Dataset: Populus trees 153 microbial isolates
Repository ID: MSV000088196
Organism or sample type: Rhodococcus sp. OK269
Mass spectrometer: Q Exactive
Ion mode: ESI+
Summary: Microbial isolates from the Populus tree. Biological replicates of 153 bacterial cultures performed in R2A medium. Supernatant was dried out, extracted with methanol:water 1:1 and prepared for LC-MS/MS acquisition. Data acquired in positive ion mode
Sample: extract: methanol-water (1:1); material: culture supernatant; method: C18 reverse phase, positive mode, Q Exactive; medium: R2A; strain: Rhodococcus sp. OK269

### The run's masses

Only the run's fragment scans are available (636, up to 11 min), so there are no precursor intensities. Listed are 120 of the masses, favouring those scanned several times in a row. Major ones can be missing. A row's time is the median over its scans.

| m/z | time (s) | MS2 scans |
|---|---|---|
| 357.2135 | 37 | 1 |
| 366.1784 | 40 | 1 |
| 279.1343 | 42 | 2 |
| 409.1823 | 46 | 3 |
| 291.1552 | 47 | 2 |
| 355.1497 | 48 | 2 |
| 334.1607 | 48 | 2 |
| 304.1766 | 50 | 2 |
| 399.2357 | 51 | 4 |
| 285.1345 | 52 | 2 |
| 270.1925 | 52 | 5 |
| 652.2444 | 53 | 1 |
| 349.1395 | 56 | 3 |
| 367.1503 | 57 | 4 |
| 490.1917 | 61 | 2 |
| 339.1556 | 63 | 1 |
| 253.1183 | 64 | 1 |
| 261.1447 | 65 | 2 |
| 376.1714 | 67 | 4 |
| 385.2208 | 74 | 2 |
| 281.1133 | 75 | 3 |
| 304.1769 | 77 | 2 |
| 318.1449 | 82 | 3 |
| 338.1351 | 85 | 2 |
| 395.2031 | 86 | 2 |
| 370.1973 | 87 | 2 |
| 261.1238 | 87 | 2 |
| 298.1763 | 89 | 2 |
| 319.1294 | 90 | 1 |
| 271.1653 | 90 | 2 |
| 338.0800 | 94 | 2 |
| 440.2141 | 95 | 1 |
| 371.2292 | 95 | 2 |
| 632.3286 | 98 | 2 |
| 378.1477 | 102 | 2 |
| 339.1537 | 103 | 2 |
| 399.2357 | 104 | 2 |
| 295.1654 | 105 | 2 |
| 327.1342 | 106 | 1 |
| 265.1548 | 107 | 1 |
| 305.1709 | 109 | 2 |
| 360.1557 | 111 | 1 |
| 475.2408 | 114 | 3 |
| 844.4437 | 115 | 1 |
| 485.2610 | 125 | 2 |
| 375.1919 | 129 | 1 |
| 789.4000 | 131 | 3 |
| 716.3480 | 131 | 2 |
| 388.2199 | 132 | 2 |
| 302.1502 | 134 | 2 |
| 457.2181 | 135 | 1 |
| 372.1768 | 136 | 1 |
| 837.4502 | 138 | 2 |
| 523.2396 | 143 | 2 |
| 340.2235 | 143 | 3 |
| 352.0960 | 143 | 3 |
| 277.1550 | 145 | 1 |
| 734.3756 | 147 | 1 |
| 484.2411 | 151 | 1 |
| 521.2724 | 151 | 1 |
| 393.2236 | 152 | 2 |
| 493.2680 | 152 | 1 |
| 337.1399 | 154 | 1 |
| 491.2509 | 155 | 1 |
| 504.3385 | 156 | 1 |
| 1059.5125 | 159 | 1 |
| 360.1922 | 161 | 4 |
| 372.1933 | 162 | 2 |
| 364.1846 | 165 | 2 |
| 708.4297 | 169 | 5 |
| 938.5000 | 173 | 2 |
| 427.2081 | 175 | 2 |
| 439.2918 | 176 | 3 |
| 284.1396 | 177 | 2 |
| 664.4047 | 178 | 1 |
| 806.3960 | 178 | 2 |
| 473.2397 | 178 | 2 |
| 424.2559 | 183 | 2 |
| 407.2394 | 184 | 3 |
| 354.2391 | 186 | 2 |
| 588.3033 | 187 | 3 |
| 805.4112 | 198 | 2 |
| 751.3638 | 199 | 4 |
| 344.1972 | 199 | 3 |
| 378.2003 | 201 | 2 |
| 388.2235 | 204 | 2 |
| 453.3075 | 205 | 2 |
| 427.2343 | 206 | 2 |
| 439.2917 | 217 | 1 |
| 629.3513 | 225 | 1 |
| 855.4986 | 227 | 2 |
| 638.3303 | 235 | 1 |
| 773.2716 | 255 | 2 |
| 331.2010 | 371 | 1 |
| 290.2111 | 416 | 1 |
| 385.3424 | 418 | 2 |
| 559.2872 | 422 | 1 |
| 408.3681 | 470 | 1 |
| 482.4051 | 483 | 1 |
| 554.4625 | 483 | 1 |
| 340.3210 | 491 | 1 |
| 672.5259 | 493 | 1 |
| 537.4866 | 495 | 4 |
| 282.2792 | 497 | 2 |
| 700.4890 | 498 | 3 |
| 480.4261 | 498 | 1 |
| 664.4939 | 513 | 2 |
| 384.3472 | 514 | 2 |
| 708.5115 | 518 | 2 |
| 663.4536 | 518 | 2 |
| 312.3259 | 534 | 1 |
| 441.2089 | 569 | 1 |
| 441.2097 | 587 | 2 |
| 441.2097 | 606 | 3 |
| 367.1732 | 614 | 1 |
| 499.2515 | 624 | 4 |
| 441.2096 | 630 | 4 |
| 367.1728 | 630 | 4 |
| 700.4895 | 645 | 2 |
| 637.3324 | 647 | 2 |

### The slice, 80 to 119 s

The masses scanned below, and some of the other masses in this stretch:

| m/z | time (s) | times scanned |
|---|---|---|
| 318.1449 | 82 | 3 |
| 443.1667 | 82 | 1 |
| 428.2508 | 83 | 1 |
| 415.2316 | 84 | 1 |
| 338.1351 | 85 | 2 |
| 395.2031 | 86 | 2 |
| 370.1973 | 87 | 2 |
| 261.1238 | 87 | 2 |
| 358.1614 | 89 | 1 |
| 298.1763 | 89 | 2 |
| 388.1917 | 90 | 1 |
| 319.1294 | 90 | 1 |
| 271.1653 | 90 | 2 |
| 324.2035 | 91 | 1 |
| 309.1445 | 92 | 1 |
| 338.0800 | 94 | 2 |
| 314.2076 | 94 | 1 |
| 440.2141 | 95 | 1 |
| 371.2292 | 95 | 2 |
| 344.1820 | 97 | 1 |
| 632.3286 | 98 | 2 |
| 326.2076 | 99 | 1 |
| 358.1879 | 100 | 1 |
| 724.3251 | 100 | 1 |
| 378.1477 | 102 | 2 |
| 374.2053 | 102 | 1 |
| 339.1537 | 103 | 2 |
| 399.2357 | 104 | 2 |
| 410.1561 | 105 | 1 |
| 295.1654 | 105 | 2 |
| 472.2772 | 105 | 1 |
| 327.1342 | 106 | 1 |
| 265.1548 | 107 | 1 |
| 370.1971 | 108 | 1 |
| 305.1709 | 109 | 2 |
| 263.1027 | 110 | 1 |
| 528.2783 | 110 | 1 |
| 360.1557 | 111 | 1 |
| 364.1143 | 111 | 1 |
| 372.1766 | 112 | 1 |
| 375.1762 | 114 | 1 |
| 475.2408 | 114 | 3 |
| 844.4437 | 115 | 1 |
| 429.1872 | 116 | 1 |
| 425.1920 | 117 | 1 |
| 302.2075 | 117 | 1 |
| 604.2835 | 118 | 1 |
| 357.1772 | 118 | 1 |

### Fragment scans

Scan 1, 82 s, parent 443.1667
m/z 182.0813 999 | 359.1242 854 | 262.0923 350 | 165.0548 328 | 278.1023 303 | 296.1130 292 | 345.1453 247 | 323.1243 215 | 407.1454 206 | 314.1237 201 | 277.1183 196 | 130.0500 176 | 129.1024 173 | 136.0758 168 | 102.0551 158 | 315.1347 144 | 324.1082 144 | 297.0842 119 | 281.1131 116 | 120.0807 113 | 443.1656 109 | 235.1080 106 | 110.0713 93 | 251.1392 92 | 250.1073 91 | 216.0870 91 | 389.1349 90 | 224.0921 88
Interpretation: Tentative composition C19H27N2O10+.
Peak formulas, by exact mass:
- m/z 102.0551 C4H8NO2+
- m/z 129.1024 C6H13N2O+
- m/z 130.0500 C5H8NO3+
- m/z 136.0758 C8H10NO+
- m/z 165.0548 C9H9O3+
- m/z 182.0813 C9H12NO3+
- m/z 216.0870 C9H14NO5+
- m/z 224.0921 C11H14NO4+
- m/z 235.1080 C12H15N2O3+
- m/z 250.1073 C13H16NO4+ (C6H11NO6 lost)
- m/z 251.1392 C13H19N2O3+ (C6H8O7 lost)
- m/z 262.0923 C10H16NO7+ (C9H11NO3 lost)
- m/z 277.1183 C14H17N2O4+ (C5H10O6 lost)
- m/z 278.1023 C14H16NO5+ (C5H11NO5 lost)
- m/z 281.1131 C13H17N2O5+ (C6H10O5 lost)
- m/z 296.1130 C14H18NO6+ (C5H9NO4 lost)
- m/z 297.0842 C13H15NO7+•
- m/z 314.1237 C14H20NO7+ (C5H7NO3 lost)
- m/z 315.1347 C17H19N2O4+
- m/z 323.1243 C15H19N2O6+ (C4H8O4 lost)
- m/z 324.1082 C15H18NO7+ (C4H9NO3 lost)
- m/z 345.1453 C18H21N2O5+
- m/z 359.1242 C18H19N2O6+
- m/z 389.1349 C19H21N2O7+ (3 H2O lost)
- m/z 407.1454 C19H23N2O8+ (2 H2O lost)
- m/z 443.1656 C19H27N2O10+ (precursor)

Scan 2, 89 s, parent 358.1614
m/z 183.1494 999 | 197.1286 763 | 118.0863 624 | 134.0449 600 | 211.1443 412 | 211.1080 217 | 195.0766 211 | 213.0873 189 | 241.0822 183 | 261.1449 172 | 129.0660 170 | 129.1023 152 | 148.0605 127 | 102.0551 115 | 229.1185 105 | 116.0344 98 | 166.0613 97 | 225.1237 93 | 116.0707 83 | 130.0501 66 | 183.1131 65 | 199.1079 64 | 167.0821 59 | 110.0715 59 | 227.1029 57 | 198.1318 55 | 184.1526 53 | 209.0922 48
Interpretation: Tentative composition C15H24N3O7+. This scan alone may not settle the call.
Peak formulas, by exact mass:
- m/z 102.0551 C4H8NO2+
- m/z 110.0715 C5H8N3+
- m/z 116.0344 C4H6NO3+
- m/z 116.0707 C5H10NO2+
- m/z 118.0863 C5H12NO2+
- m/z 129.0660 C5H9N2O2+
- m/z 129.1023 C6H13N2O+
- m/z 130.0501 C5H8NO3+
- m/z 134.0449 C4H8NO4+
- m/z 148.0605 C5H10NO4+
- m/z 166.0613 C7H8N3O2+ (C8H16O5 lost)
- m/z 167.0821 C8H11N2O2+ (C7H13NO5 lost)
- m/z 183.1131 C9H15N2O2+ (C6H9NO5 lost)
- m/z 183.1494 C10H19N2O+ (C5H5NO6 lost)
- m/z 195.0766 C9H11N2O3+ (C6H13NO4 lost)
- m/z 197.1286 C10H17N2O2+ (C5H7NO5 lost)
- m/z 199.1079 C9H15N2O3+ (C6H9NO4 lost)
- m/z 209.0922 C10H13N2O3+ (C5H11NO4 lost)
- m/z 211.1080 C10H15N2O3+ (C5H9NO4 lost)
- m/z 211.1443 C11H19N2O2+ (C4H5NO5 lost)
- m/z 213.0873 C9H13N2O4+ (C6H11NO3 lost)
- m/z 225.1237 C11H17N2O3+ (C4H7NO4 lost)
- m/z 227.1029 C10H15N2O4+ (C5H9NO3 lost)
- m/z 229.1185 C10H17N2O4+ (C5H7NO3 lost)
- m/z 241.0822 C10H13N2O5+ (C5H11NO2 lost)
- m/z 261.1449 C11H21N2O5+ (C4H3NO2 lost)

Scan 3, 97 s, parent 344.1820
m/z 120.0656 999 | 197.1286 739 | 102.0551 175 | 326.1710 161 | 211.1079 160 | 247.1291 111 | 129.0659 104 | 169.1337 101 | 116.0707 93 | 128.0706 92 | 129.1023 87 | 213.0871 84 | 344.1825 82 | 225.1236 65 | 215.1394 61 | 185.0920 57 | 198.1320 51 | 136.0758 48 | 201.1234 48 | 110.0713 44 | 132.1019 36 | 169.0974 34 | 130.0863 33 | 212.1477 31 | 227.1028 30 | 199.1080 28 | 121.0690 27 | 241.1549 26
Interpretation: Ion C15H26N3O6+, likely [M+H]+ of C15H25N3O6; structure open.
Peak formulas, by exact mass:
- m/z 102.0551 C4H8NO2+
- m/z 110.0713 C5H8N3+
- m/z 116.0707 C5H10NO2+
- m/z 128.0706 C6H10NO2+
- m/z 129.0659 C5H9N2O2+
- m/z 129.1023 C6H13N2O+
- m/z 136.0758 C8H10NO+
- m/z 169.1337 C9H17N2O+ (C6H9NO5 lost)
- m/z 185.0920 C8H13N2O3+ (C7H13NO3 lost)
- m/z 197.1286 C10H17N2O2+ (C5H9NO4 lost)
- m/z 201.1234 C9H17N2O3+ (C6H9NO3 lost)
- m/z 211.1079 C10H15N2O3+ (C5H11NO3 lost)
- m/z 213.0871 C9H13N2O4+ (C6H13NO2 lost)
- m/z 215.1394 C10H19N2O3+ (C5H7NO3 lost)
- m/z 225.1236 C11H17N2O3+ (C4H9NO3 lost)
- m/z 247.1291 C10H19N2O5+ (C5H7NO lost)
- m/z 326.1710 C15H24N3O5+ (H2O lost)
- m/z 344.1825 C15H26N3O6+ (precursor)

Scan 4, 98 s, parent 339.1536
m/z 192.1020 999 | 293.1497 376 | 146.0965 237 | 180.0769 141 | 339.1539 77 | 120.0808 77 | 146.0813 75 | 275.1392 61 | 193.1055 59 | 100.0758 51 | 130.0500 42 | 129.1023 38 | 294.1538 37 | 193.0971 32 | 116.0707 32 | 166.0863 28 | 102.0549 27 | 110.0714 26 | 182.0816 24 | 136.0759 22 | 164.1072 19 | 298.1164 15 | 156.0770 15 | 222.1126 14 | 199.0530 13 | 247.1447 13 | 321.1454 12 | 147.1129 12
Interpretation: Ion C16H23N2O6+, likely [M+H]+ of C16H22N2O6; structure open.
Possible structures for C16H22N2O6 [M+H]+ (probability):
- CC(NC(Cc1ccccc1)C(=O)O)C(=O)NC(C(=O)O)C(C)O (in silico), p=11%
- other, p=89%
Peak formulas, by exact mass:
- m/z 100.0758 C5H10NO+
- m/z 130.0500 C5H8NO3+
- m/z 146.0813 C6H12NO3+ (C10H11NO3 lost)
- m/z 146.0965 C10H12N+ (C6H11NO6 lost)
- m/z 192.1020 C11H14NO2+ (C5H9NO4 lost)
- m/z 275.1392 C15H19N2O3+ (CH2O2 + H2O lost)
- m/z 293.1497 C15H21N2O4+ (CH2O2 lost)
- m/z 339.1539 C16H23N2O6+ (precursor)

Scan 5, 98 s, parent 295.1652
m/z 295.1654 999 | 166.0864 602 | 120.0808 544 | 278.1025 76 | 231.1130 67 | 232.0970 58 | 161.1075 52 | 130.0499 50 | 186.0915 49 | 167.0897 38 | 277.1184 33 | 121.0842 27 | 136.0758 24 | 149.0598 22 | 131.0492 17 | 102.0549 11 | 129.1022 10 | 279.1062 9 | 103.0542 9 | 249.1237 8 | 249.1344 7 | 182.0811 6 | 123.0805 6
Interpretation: The ion is C15H23N2O4+. Likely class: Carboxylic acids and derivatives. May be an in-source fragment.
Peak formulas, by exact mass:
- m/z 130.0499 C5H8NO3+ (C10H15NO lost)
- m/z 161.1075 C10H13N2+ (C5H10O4 lost)
- m/z 166.0864 C9H12NO2+ (C6H11NO2 lost)
- m/z 186.0915 C12H12NO+
- m/z 231.1130 C13H15N2O2+
- m/z 232.0970 C13H14NO3+
- m/z 295.1654 C15H23N2O4+ (precursor)

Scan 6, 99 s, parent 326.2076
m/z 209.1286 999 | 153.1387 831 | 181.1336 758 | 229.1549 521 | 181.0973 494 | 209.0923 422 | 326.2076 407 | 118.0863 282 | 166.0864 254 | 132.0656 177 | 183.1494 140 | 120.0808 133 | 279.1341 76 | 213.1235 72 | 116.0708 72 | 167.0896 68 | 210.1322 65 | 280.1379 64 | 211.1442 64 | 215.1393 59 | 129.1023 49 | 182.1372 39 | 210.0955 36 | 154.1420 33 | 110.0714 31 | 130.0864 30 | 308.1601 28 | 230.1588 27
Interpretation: Ion C16H28N3O4+, likely [M+H]+ of C16H27N3O4; structure open.
Peak formulas, by exact mass:
- m/z 116.0708 C5H10NO2+
- m/z 118.0863 C5H12NO2+
- m/z 129.1023 C6H13N2O+ (C10H15NO3 lost)
- m/z 132.0656 C5H10NO3+ (C11H18N2O lost)
- m/z 153.1387 C9H17N2+ (C7H11NO4 lost)
- m/z 166.0864 C9H12NO2+ (C7H16N2O2 lost)
- m/z 181.0973 C9H13N2O2+ (C7H15NO2 lost)
- m/z 181.1336 C10H17N2O+ (C6H11NO3 lost)
- m/z 183.1494 C10H19N2O+ (C6H9NO3 lost)
- m/z 209.0923 C10H13N2O3+ (C6H15NO lost)
- m/z 209.1286 C11H17N2O2+ (C5H11NO2 lost)
- m/z 211.1442 C11H19N2O2+ (C5H9NO2 lost)
- m/z 213.1235 C10H17N2O3+ (C6H11NO lost)
- m/z 215.1393 C10H19N2O3+ (C6H9NO lost)
- m/z 229.1549 C11H21N2O3+ (C5H7NO lost)
- m/z 326.2076 C16H28N3O4+ (precursor)

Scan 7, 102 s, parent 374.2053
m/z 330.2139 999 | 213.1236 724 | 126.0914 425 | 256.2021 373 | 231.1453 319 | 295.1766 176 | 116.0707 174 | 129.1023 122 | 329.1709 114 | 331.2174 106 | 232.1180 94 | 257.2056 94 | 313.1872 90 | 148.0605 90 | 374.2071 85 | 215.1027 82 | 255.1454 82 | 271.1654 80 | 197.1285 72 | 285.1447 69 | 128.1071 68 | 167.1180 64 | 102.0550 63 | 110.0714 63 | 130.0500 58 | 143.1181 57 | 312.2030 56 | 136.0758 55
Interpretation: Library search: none. No confident formula. By mass alone: 167.1180 C9H15N2O+, 148.0605 C5H10NO4+, 143.1181 C7H15N2O+, 136.0758 C8H10NO+, 130.0500 C5H8NO3+, 129.1023 C6H13N2O+, 128.1071 C7H14NO+, 126.0914 C7H12NO+, 116.0707 C5H10NO2+, 110.0714 C5H8N3+, 102.0550 C4H8NO2+.

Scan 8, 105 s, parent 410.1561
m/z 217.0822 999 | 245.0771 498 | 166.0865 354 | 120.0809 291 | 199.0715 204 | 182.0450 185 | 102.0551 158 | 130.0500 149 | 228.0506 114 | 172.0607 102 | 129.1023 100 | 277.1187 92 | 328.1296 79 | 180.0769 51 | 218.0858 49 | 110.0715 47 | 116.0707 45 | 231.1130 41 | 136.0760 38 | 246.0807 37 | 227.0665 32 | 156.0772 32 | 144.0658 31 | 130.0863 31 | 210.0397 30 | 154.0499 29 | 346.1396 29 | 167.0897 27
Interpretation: Ion C18H24N3O8+, likely [M+H]+ of C18H23N3O8; structure open.
Possible structures for C18H23N3O8 [M+H]+ (probability):
- Asp-Glu-Phe, NC(CC(=O)O)C(=O)NC(CCC(=O)O)C(=O)NC(Cc1ccccc1)C(=O)O, p=46%
- other, p=54%
Peak formulas, by exact mass:
- m/z 102.0551 C4H8NO2+
- m/z 110.0715 C5H8N3+
- m/z 116.0707 C5H10NO2+
- m/z 129.1023 C6H13N2O+
- m/z 130.0500 C5H8NO3+
- m/z 166.0865 C9H12NO2+
- m/z 172.0607 C7H10NO4+
- m/z 180.0769 C8H10N3O2+
- m/z 182.0450 C8H8NO4+
- m/z 199.0715 C8H11N2O4+
- m/z 217.0822 C8H13N2O5+ (C10H11NO3 lost)
- m/z 228.0506 C9H10NO6+ (C9H14N2O2 lost)
- m/z 231.1130 C13H15N2O2+ (C5H9NO6 lost)
- m/z 245.0771 C9H13N2O6+ (C9H11NO2 lost)
- m/z 277.1187 C14H17N2O4+ (C4H7NO4 lost)
- m/z 328.1296 C17H18N3O4+

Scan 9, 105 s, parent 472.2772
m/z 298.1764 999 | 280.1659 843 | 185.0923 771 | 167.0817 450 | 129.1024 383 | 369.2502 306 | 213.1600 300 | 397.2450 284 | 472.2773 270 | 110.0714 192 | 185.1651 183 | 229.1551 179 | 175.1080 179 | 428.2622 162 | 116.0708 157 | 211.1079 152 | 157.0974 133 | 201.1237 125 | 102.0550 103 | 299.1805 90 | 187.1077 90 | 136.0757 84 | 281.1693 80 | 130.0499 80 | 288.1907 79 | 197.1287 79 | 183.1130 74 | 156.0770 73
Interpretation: Ion C21H38N5O7+, likely [M+H]+ of C21H37N5O7; structure open.
Peak formulas, by exact mass:
- m/z 102.0550 C4H8NO2+
- m/z 110.0714 C5H8N3+
- m/z 116.0708 C5H10NO2+
- m/z 129.1024 C6H13N2O+
- m/z 130.0499 C5H8NO3+
- m/z 136.0757 C8H10NO+
- m/z 156.0770 C6H10N3O2+
- m/z 157.0974 C7H13N2O2+
- m/z 167.0817 C8H11N2O2+
- m/z 175.1080 C7H15N2O3+
- m/z 183.1130 C9H15N2O2+
- m/z 185.0923 C8H13N2O3+
- m/z 185.1651 C10H21N2O+
- m/z 187.1077 C8H15N2O3+
- m/z 197.1287 C10H17N2O2+
- m/z 201.1237 C9H17N2O3+
- m/z 211.1079 C10H15N2O3+
- m/z 213.1600 C11H21N2O2+
- m/z 229.1551 C11H21N2O3+
- m/z 280.1659 C14H22N3O3+ (C7H16N2O4 lost)
- m/z 298.1764 C14H24N3O4+ (C7H14N2O3 lost)
- m/z 369.2502 C18H33N4O4+ (C3H5NO3 lost)
- m/z 397.2450 C19H33N4O5+ (C2H5NO2 lost)
- m/z 428.2622 C20H36N4O6+•
- m/z 472.2773 C21H38N5O7+ (precursor)

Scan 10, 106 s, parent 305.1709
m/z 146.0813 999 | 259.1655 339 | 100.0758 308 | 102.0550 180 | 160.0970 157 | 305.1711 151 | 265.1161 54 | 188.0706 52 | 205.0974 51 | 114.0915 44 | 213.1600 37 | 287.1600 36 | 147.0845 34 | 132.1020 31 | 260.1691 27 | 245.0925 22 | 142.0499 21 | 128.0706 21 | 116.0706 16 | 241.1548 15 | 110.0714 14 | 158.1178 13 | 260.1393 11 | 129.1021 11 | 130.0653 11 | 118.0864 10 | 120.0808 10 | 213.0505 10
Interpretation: Ion C13H25N2O6+, likely [M+H]+ of C13H24N2O6; structure open. Likely class: Carboxylic acids and derivatives.
Peak formulas, by exact mass:
- m/z 100.0758 C5H10NO+
- m/z 102.0550 C4H8NO2+
- m/z 114.0915 C6H12NO+ (C7H13NO5 lost)
- m/z 146.0813 C6H12NO3+ (C7H13NO3 lost)
- m/z 160.0970 C7H14NO3+ (C6H11NO3 lost)
- m/z 188.0706 C11H10NO2+
- m/z 205.0974 C11H13N2O2+
- m/z 259.1655 C12H23N2O4+ (CH2O2 lost)
- m/z 305.1711 C13H25N2O6+ (precursor)

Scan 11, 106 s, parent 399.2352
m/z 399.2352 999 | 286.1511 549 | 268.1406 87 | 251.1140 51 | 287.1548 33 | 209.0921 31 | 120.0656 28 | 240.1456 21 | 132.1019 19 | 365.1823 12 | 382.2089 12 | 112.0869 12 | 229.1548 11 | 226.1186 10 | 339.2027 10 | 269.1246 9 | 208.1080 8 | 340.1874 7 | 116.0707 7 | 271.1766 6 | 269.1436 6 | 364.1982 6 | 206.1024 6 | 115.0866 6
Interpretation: Ion C17H31N6O5+, likely [M+H]+ of C17H30N6O5; structure open.
Peak formulas, by exact mass:
- m/z 209.0921 C10H13N2O3+ (C7H18N4O2 lost)
- m/z 251.1140 C11H15N4O3+ (C6H16N2O2 lost)
- m/z 268.1406 C11H18N5O3+ (C6H13NO2 lost)
- m/z 286.1511 C11H20N5O4+ (C6H11NO lost)
- m/z 399.2352 C17H31N6O5+ (precursor)

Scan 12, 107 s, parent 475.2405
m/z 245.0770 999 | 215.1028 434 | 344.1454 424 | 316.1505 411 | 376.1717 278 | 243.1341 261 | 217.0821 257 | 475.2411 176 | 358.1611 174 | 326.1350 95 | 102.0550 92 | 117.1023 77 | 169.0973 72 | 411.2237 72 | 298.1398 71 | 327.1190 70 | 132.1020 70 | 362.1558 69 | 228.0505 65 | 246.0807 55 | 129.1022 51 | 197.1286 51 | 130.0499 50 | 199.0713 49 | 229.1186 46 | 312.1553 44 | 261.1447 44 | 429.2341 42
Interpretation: Ion C20H35N4O9+, likely [M+H]+ of C20H34N4O9; structure open. Likely class: Polypeptides.
Peak formulas, by exact mass:
- m/z 102.0550 C4H8NO2+
- m/z 117.1023 C5H13N2O+
- m/z 129.1022 C6H13N2O+
- m/z 130.0499 C5H8NO3+
- m/z 132.1020 C6H14NO2+
- m/z 169.0973 C8H13N2O2+
- m/z 197.1286 C10H17N2O2+
- m/z 199.0713 C8H11N2O4+
- m/z 215.1028 C9H15N2O4+
- m/z 217.0821 C8H13N2O5+
- m/z 228.0505 C9H10NO6+
- m/z 229.1186 C10H17N2O4+
- m/z 243.1341 C11H19N2O4+
- m/z 245.0770 C9H13N2O6+
- m/z 261.1447 C11H21N2O5+
- m/z 298.1398 C13H20N3O5+ (C7H15NO4 lost)
- m/z 312.1553 C14H22N3O5+ (C6H13NO4 lost)
- m/z 316.1505 C13H22N3O6+ (C7H13NO3 lost)
- m/z 326.1350 C14H20N3O6+ (C6H15NO3 lost)
- m/z 327.1190 C14H19N2O7+ (C6H16N2O2 lost)
- m/z 344.1454 C14H22N3O7+ (C6H13NO2 lost)
- m/z 358.1611 C15H24N3O7+ (C5H11NO2 lost)
- m/z 362.1558 C14H24N3O8+ (C6H11NO lost)
- m/z 376.1717 C15H26N3O8+ (C5H9NO lost)
- m/z 411.2237 C19H31N4O6+ (CH2O2 + H2O lost)
- m/z 429.2341 C19H33N4O7+ (CH2O2 lost)
- m/z 475.2411 C20H35N4O9+ (precursor)

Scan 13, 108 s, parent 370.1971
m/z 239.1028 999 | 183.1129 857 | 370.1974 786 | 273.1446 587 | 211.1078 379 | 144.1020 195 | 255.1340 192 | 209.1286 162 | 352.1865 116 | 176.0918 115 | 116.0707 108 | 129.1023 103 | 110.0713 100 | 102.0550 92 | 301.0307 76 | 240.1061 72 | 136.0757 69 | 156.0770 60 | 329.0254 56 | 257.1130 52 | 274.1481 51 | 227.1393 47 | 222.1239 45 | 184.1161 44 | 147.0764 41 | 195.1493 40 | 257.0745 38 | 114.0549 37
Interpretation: Ion C17H28N3O6+, likely [M+H]+ of C17H27N3O6; structure open.
Peak formulas, by exact mass:
- m/z 102.0550 C4H8NO2+
- m/z 110.0713 C5H8N3+
- m/z 116.0707 C5H10NO2+
- m/z 129.1023 C6H13N2O+
- m/z 136.0757 C8H10NO+
- m/z 144.1020 C7H14NO2+
- m/z 147.0764 C5H11N2O3+
- m/z 156.0770 C6H10N3O2+
- m/z 176.0918 C7H14NO4+ (C10H14N2O2 lost)
- m/z 183.1129 C9H15N2O2+ (C8H13NO4 lost)
- m/z 195.1493 C11H19N2O+ (C6H9NO5 lost)
- m/z 209.1286 C11H17N2O2+ (C6H11NO4 lost)
- m/z 211.1078 C10H15N2O3+ (C7H13NO3 lost)
- m/z 222.1239 C11H16N3O2+ (C6H12O4 lost)
- m/z 227.1393 C11H19N2O3+ (C6H9NO3 lost)
- m/z 239.1028 C11H15N2O4+ (C6H13NO2 lost)
- m/z 255.1340 C12H19N2O4+ (C5H9NO2 lost)
- m/z 257.1130 C11H17N2O5+ (C6H11NO lost)
- m/z 273.1446 C12H21N2O5+ (C5H7NO lost)
- m/z 352.1865 C17H26N3O5+ (H2O lost)
- m/z 370.1974 C17H28N3O6+ (precursor)

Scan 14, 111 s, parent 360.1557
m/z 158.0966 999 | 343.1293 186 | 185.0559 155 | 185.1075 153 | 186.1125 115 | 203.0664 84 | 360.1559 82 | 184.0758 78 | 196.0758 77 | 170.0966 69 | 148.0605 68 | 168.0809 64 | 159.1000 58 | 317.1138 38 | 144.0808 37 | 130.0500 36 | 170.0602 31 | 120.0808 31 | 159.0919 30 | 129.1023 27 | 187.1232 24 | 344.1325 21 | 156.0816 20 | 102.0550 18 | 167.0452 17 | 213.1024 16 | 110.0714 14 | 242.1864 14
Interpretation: Ion C18H22N3O5+, likely [M+H]+ of C18H21N3O5; structure open.
Possible structures for C18H21N3O5 [M+H]+ (probability):
- CC1NC(C(=O)NC(CCC(=O)O)C(=O)O)Cc2c1[nH]c1ccccc21 (in silico), p=14%
- other, p=86%
Peak formulas, by exact mass:
- m/z 148.0605 C5H10NO4+
- m/z 158.0966 C11H12N+
- m/z 168.0809 C12H10N+ (C6H12N2O5 lost)
- m/z 170.0966 C12H12N+ (C6H10N2O5 lost)
- m/z 184.0758 C12H10NO+ (C6H12N2O4 lost)
- m/z 185.0559 C7H9N2O4+ (C11H13NO lost)
- m/z 185.1075 C12H13N2+ (C6H9NO5 lost)
- m/z 186.1125 C9H16NO3+ (C9H6N2O2 lost)
- m/z 196.0758 C13H10NO+ (C5H12N2O4 lost)
- m/z 203.0664 C7H11N2O5+ (C11H11N lost)
- m/z 343.1293 C18H19N2O5+ (NH3 lost)
- m/z 360.1559 C18H22N3O5+ (precursor)

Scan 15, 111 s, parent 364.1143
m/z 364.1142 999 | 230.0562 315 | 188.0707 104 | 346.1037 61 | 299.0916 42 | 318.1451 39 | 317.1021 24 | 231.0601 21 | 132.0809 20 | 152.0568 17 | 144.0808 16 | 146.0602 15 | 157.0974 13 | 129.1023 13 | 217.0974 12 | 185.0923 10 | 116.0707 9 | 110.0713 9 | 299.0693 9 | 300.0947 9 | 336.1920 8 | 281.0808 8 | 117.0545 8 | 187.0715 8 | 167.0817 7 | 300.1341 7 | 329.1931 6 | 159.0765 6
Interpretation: [M+H]+ of C16H17N3O7, probably 7,8-Didemethyl-8-hydroxy-5-deazariboflavin, O=c1nc2n(CC(O)C(O)C(O)CO)c3cc(O)ccc3cc-2c(=O)[nH]1.
Possible structures for C16H17N3O7 [M+H]+ (probability):
- 7,8-Didemethyl-8-hydroxy-5-deazariboflavin, O=c1nc2n(CC(O)C(O)C(O)CO)c3cc(O)ccc3cc-2c(=O)[nH]1, p=82%
- other, p=18%
Peak formulas, by exact mass:
- m/z 129.1023 C6H13N2O+
- m/z 132.0809 C9H10N+
- m/z 144.0808 C10H10N+
- m/z 146.0602 C9H8NO+
- m/z 157.0974 C7H13N2O2+
- m/z 188.0707 C11H10NO2+ (C5H8N2O5 lost)
- m/z 230.0562 C11H8N3O3+ (*n1c2nc(=O)[nH]c(=O)c-2cc2ccc(O)cc21)
- m/z 346.1037 C16H16N3O6+ (H2O lost)
- m/z 364.1142 C16H18N3O7+ (precursor)

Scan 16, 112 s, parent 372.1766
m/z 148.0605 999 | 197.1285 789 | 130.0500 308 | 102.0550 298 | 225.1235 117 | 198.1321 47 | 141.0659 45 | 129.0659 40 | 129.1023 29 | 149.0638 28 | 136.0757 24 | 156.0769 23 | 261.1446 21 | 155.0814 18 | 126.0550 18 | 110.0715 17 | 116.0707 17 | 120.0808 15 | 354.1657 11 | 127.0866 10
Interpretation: Ion C16H26N3O7+, likely [M+H]+ of C16H25N3O7; structure open.
Possible structures for C16H25N3O7 [M+H]+ (probability):
- CC(C)CC(NC(=O)C1CCC(=O)N1)C(=O)NC(CCC(=O)O)C(=O)O (in silico), p=11%
- CCC(C)C(NC(=O)C1CCC(=O)N1)C(=O)NC(CCC(=O)O)C(=O)O (in silico), p=3%
- other, p=86%
Peak formulas, by exact mass:
- m/z 102.0550 C4H8NO2+
- m/z 130.0500 C5H8NO3+
- m/z 141.0659 C6H9N2O2+
- m/z 148.0605 C5H10NO4+
- m/z 197.1285 C10H17N2O2+ (C6H9NO5 lost)
- m/z 225.1235 C11H17N2O3+ (C5H9NO4 lost)

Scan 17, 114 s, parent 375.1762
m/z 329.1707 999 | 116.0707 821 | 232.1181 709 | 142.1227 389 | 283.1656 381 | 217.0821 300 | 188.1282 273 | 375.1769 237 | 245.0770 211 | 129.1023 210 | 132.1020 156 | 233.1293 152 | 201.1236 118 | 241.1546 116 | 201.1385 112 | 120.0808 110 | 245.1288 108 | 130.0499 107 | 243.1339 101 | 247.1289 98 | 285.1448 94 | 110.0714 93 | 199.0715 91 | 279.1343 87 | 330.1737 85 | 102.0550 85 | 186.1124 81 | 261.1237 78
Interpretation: Ion C16H27N2O8+, likely [M+H]+ of C16H26N2O8; structure open. Likely class: Carboxylic acids and derivatives.
Peak formulas, by exact mass:
- m/z 102.0550 C4H8NO2+
- m/z 116.0707 C5H10NO2+
- m/z 129.1023 C6H13N2O+
- m/z 130.0499 C5H8NO3+
- m/z 132.1020 C6H14NO2+
- m/z 142.1227 C8H16NO+
- m/z 186.1124 C9H16NO3+ (C7H11NO5 lost)
- m/z 188.1282 C9H18NO3+ (C7H9NO5 lost)
- m/z 199.0715 C8H11N2O4+ (C8H16O4 lost)
- m/z 201.1236 C9H17N2O3+ (C7H10O5 lost)
- m/z 201.1385 C13H17N2+
- m/z 217.0821 C8H13N2O5+ (C8H14O3 lost)
- m/z 232.1181 C10H18NO5+ (C6H9NO3 lost)
- m/z 233.1293 C13H17N2O2+
- m/z 241.1546 C12H21N2O3+ (C4H6O5 lost)
- m/z 243.1339 C11H19N2O4+ (C5H8O4 lost)
- m/z 245.0770 C9H13N2O6+ (C7H14O2 lost)
- m/z 245.1288 C14H17N2O2+
- m/z 247.1289 C10H19N2O5+ (C6H8O3 lost)
- m/z 261.1237 C14H17N2O3+
- m/z 279.1343 C14H19N2O4+
- m/z 283.1656 C14H23N2O4+ (C2H4O4 lost)
- m/z 285.1448 C13H21N2O5+ (C3H6O3 lost)
- m/z 329.1707 C15H25N2O6+ (CH2O2 lost)
- m/z 375.1769 C16H27N2O8+ (precursor)

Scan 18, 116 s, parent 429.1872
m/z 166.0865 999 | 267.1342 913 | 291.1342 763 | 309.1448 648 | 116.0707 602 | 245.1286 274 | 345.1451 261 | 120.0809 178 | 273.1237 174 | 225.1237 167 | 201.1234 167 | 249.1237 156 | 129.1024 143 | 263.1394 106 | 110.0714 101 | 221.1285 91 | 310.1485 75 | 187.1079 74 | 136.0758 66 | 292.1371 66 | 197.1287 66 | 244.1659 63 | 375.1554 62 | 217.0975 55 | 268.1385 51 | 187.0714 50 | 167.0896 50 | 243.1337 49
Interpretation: Ion C19H29N2O9+, likely [M+H]+ of C19H28N2O9; structure open.
Peak formulas, by exact mass:
- m/z 116.0707 C5H10NO2+
- m/z 129.1024 C6H13N2O+
- m/z 136.0758 C8H10NO+
- m/z 166.0865 C9H12NO2+
- m/z 187.0714 C7H11N2O4+
- m/z 187.1079 C8H15N2O3+
- m/z 197.1287 C10H17N2O2+
- m/z 201.1234 C9H17N2O3+
- m/z 217.0975 C12H13N2O2+
- m/z 221.1285 C12H17N2O2+
- m/z 225.1237 C11H17N2O3+
- m/z 243.1337 C11H19N2O4+ (C8H10O5 lost)
- m/z 245.1286 C14H17N2O2+ (C5H12O7 lost)
- m/z 249.1237 C13H17N2O3+ (C6H12O6 lost)
- m/z 263.1394 C14H19N2O3+ (C5H10O6 lost)
- m/z 267.1342 C13H19N2O4+ (C6H10O5 lost)
- m/z 291.1342 C15H19N2O4+ (C4H10O5 lost)
- m/z 309.1448 C15H21N2O5+ (C4H8O4 lost)
- m/z 345.1451 C18H21N2O5+
- m/z 375.1554 C19H23N2O6+ (3 H2O lost)

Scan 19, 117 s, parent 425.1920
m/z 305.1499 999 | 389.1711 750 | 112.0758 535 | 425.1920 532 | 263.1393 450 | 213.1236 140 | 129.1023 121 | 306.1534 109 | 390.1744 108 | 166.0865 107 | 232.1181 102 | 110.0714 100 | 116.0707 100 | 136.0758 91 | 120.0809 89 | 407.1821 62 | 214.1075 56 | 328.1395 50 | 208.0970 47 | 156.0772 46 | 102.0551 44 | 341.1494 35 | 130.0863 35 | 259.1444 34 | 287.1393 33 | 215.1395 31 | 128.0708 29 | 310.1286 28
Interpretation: Ion C20H29N2O8+, likely [M+H]+ of C20H28N2O8; structure open. Likely class: Carboxylic acids and derivatives.
Peak formulas, by exact mass:
- m/z 102.0551 C4H8NO2+
- m/z 112.0758 C6H10NO+
- m/z 116.0707 C5H10NO2+
- m/z 129.1023 C6H13N2O+
- m/z 136.0758 C8H10NO+
- m/z 166.0865 C9H12NO2+
- m/z 208.0970 C11H14NO3+
- m/z 213.1236 C10H17N2O3+
- m/z 214.1075 C10H16NO4+
- m/z 232.1181 C10H18NO5+ (C10H11NO3 lost)
- m/z 263.1393 C14H19N2O3+ (C6H10O5 lost)
- m/z 305.1499 C16H21N2O4+ (C4H8O4 lost)
- m/z 328.1395 C15H22NO7+ (C5H7NO lost)
- m/z 389.1711 C20H25N2O6+ (2 H2O lost)
- m/z 407.1821 C20H27N2O7+ (H2O lost)
- m/z 425.1920 C20H29N2O8+ (precursor)

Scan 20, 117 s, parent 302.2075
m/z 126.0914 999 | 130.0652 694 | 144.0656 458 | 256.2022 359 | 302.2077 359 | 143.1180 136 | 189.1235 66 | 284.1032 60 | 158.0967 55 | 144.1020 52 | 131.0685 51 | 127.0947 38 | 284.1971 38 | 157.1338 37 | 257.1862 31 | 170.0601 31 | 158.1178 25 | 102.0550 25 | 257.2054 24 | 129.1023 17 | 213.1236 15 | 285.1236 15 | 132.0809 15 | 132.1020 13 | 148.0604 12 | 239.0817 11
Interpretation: Ion C14H28N3O4+, likely [M+H]+ of C14H27N3O4; structure open. Likely class: Carboxylic acids and derivatives.
Peak formulas, by exact mass:
- m/z 126.0914 C7H12NO+ (C7H16N2O3 lost)
- m/z 130.0652 C9H8N+
- m/z 143.1180 C7H15N2O+ (C7H13NO3 lost)
- m/z 144.0656 C6H10NO3+ (C8H18N2O lost)
- m/z 144.1020 C7H14NO2+ (C7H14N2O2 lost)
- m/z 158.0967 C11H12N+
- m/z 189.1235 C8H17N2O3+ (C6H11NO lost)
- m/z 256.2022 C13H26N3O2+ (CH2O2 lost)
- m/z 302.2077 C14H28N3O4+ (precursor)

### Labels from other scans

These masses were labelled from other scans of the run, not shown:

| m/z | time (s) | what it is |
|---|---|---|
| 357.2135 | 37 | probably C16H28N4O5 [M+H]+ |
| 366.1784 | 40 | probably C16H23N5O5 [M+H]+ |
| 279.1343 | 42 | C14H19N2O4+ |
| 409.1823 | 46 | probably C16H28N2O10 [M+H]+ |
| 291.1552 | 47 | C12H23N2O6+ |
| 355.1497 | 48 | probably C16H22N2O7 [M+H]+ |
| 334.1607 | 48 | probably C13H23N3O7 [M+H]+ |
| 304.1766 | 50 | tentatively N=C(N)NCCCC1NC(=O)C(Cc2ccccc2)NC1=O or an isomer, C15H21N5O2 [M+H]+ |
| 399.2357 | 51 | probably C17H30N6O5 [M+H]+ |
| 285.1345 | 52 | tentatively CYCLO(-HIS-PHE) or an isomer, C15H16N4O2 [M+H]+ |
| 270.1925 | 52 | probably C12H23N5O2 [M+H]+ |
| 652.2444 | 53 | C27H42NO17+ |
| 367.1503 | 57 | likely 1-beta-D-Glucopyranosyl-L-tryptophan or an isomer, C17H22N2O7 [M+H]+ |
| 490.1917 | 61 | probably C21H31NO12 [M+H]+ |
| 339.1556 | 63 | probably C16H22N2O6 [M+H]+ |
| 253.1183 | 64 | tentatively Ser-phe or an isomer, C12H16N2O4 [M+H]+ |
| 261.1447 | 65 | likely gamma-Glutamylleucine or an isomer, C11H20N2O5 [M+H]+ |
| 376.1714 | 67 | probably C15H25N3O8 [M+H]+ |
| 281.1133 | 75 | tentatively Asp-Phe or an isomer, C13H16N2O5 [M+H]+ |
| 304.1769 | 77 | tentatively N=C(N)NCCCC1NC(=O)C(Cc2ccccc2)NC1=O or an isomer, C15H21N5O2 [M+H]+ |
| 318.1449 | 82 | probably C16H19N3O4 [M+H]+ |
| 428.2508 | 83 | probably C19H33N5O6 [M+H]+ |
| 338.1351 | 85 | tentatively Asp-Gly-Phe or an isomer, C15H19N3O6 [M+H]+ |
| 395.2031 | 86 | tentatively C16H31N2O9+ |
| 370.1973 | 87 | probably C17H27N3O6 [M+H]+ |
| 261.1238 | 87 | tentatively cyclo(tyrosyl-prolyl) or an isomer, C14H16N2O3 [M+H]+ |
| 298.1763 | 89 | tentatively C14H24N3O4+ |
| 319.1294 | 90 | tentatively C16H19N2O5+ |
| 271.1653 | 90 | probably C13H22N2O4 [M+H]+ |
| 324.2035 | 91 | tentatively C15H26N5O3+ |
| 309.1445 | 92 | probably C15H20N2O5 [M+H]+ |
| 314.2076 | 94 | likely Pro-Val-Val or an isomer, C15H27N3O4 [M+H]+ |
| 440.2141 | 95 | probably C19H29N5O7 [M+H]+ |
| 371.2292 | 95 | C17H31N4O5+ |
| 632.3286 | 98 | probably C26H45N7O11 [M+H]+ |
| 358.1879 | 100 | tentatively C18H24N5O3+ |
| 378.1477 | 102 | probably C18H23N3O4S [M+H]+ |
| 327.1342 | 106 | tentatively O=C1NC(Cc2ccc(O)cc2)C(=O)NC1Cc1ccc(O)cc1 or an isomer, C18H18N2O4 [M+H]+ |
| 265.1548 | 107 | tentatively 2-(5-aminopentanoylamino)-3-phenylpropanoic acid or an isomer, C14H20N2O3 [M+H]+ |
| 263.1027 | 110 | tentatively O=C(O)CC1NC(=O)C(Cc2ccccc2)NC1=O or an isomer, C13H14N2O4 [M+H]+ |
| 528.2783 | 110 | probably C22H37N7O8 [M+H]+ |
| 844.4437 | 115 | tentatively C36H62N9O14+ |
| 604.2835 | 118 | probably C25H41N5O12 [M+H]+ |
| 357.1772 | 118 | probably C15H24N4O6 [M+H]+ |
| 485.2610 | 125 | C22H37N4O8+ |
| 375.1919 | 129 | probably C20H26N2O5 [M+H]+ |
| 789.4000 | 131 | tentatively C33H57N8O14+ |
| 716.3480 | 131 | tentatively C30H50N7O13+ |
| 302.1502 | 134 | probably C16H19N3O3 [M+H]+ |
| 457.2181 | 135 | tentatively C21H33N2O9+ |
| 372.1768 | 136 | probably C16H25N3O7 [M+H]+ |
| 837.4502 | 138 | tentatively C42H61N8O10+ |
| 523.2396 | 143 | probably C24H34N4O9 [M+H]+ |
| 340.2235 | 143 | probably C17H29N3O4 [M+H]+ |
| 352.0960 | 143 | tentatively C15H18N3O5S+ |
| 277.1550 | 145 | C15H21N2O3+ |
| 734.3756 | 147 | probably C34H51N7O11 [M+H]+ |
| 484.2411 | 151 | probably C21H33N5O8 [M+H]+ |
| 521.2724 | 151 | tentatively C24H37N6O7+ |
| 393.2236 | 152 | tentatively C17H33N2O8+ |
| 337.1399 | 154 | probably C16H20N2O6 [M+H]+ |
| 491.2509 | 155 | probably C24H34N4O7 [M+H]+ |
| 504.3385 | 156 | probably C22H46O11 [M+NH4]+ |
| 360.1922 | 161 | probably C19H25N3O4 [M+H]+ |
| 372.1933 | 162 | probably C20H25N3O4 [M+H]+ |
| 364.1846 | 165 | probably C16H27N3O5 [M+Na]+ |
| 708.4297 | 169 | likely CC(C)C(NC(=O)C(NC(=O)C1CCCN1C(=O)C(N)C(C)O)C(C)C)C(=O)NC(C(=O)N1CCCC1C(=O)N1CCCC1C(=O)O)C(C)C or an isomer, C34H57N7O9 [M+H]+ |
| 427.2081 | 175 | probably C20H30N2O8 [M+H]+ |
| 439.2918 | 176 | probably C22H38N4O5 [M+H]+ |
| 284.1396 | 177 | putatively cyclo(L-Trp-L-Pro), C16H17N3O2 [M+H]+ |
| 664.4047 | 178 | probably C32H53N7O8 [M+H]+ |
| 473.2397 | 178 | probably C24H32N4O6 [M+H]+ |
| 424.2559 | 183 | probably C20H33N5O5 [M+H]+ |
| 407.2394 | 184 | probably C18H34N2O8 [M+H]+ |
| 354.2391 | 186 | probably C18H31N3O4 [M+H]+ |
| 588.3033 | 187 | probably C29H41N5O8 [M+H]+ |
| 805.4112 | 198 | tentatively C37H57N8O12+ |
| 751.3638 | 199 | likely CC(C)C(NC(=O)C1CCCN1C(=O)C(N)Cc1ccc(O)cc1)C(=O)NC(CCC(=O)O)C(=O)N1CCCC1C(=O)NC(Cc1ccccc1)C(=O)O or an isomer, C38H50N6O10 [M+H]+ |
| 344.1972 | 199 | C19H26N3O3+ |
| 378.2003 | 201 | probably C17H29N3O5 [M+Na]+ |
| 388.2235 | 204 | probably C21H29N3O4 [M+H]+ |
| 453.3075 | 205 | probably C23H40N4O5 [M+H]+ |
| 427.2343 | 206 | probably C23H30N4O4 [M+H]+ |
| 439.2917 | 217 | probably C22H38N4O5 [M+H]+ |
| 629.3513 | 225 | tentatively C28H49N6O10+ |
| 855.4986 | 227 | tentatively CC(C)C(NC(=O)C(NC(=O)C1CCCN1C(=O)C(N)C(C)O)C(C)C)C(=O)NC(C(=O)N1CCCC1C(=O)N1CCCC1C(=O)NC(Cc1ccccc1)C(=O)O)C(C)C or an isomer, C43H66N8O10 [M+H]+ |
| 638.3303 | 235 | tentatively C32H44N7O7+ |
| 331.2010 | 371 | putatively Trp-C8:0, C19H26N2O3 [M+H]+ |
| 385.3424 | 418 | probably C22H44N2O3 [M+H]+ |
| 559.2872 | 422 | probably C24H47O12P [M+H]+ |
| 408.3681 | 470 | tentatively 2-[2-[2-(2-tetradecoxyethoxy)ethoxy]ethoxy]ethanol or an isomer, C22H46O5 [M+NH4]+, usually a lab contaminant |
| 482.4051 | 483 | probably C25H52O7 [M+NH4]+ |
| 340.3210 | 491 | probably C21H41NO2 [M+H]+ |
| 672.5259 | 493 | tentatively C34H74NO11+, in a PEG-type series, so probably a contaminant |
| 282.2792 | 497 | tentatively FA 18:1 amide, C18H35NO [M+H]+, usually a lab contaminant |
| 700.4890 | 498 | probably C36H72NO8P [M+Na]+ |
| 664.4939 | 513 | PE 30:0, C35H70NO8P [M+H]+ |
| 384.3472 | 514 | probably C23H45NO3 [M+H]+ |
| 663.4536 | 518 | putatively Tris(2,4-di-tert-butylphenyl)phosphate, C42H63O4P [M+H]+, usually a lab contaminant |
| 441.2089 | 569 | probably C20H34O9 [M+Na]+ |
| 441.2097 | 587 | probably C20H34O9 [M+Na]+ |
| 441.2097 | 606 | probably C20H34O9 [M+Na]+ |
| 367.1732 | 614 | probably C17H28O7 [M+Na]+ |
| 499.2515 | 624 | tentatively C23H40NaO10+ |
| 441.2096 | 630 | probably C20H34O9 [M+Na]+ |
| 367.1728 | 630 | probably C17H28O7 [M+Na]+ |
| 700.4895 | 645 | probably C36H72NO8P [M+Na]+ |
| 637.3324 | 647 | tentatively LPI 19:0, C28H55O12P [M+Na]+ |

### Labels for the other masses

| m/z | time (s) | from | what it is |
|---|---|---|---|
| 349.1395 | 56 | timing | probably [M+H-H2O]+ of the molecule that gives 367.1503 (likely 1-beta-D-Glucopyranosyl-L-tryptophan or an isomer) |
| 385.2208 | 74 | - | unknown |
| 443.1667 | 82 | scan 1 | tentatively C19H27N2O10+ |
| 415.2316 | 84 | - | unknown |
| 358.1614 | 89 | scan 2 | tentatively C15H24N3O7+ |
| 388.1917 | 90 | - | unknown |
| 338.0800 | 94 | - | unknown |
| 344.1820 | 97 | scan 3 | probably C15H25N3O6 [M+H]+ |
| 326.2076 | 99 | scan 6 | probably C16H27N3O4 [M+H]+ |
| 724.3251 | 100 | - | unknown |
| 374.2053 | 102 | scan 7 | unknown |
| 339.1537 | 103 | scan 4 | probably C16H22N2O6 [M+H]+ |
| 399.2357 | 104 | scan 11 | probably C17H30N6O5 [M+H]+ |
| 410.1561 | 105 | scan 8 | probably C18H23N3O8 [M+H]+ |
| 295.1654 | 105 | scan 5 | C15H23N2O4+ |
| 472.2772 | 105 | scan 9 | probably C21H37N5O7 [M+H]+ |
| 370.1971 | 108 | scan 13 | probably C17H27N3O6 [M+H]+ |
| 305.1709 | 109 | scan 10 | probably C13H24N2O6 [M+H]+ |
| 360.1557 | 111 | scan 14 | probably C18H21N3O5 [M+H]+ |
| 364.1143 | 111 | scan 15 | likely 7,8-Didemethyl-8-hydroxy-5-deazariboflavin, C16H17N3O7 [M+H]+ |
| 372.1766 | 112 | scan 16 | probably C16H25N3O7 [M+H]+ |
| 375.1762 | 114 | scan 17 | probably C16H26N2O8 [M+H]+ |
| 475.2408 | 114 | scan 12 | probably C20H34N4O9 [M+H]+ |
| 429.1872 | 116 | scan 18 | probably C19H28N2O9 [M+H]+ |
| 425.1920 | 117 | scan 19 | probably C20H28N2O8 [M+H]+ |
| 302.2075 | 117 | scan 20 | probably C14H27N3O4 [M+H]+ |
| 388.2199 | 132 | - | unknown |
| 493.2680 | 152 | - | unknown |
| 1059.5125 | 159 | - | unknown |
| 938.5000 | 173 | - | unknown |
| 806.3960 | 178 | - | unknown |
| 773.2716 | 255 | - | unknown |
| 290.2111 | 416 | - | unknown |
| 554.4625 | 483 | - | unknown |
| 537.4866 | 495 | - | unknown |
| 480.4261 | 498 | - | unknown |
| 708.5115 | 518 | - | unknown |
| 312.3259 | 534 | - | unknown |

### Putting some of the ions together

- At 57 s, 2 masses probably come from one molecule, likely 1-beta-D-Glucopyranosyl-L-tryptophan or an isomer (C17H22N2O7): 367.1503 [M+H]+ and 349.1395 [M+H-H2O]+.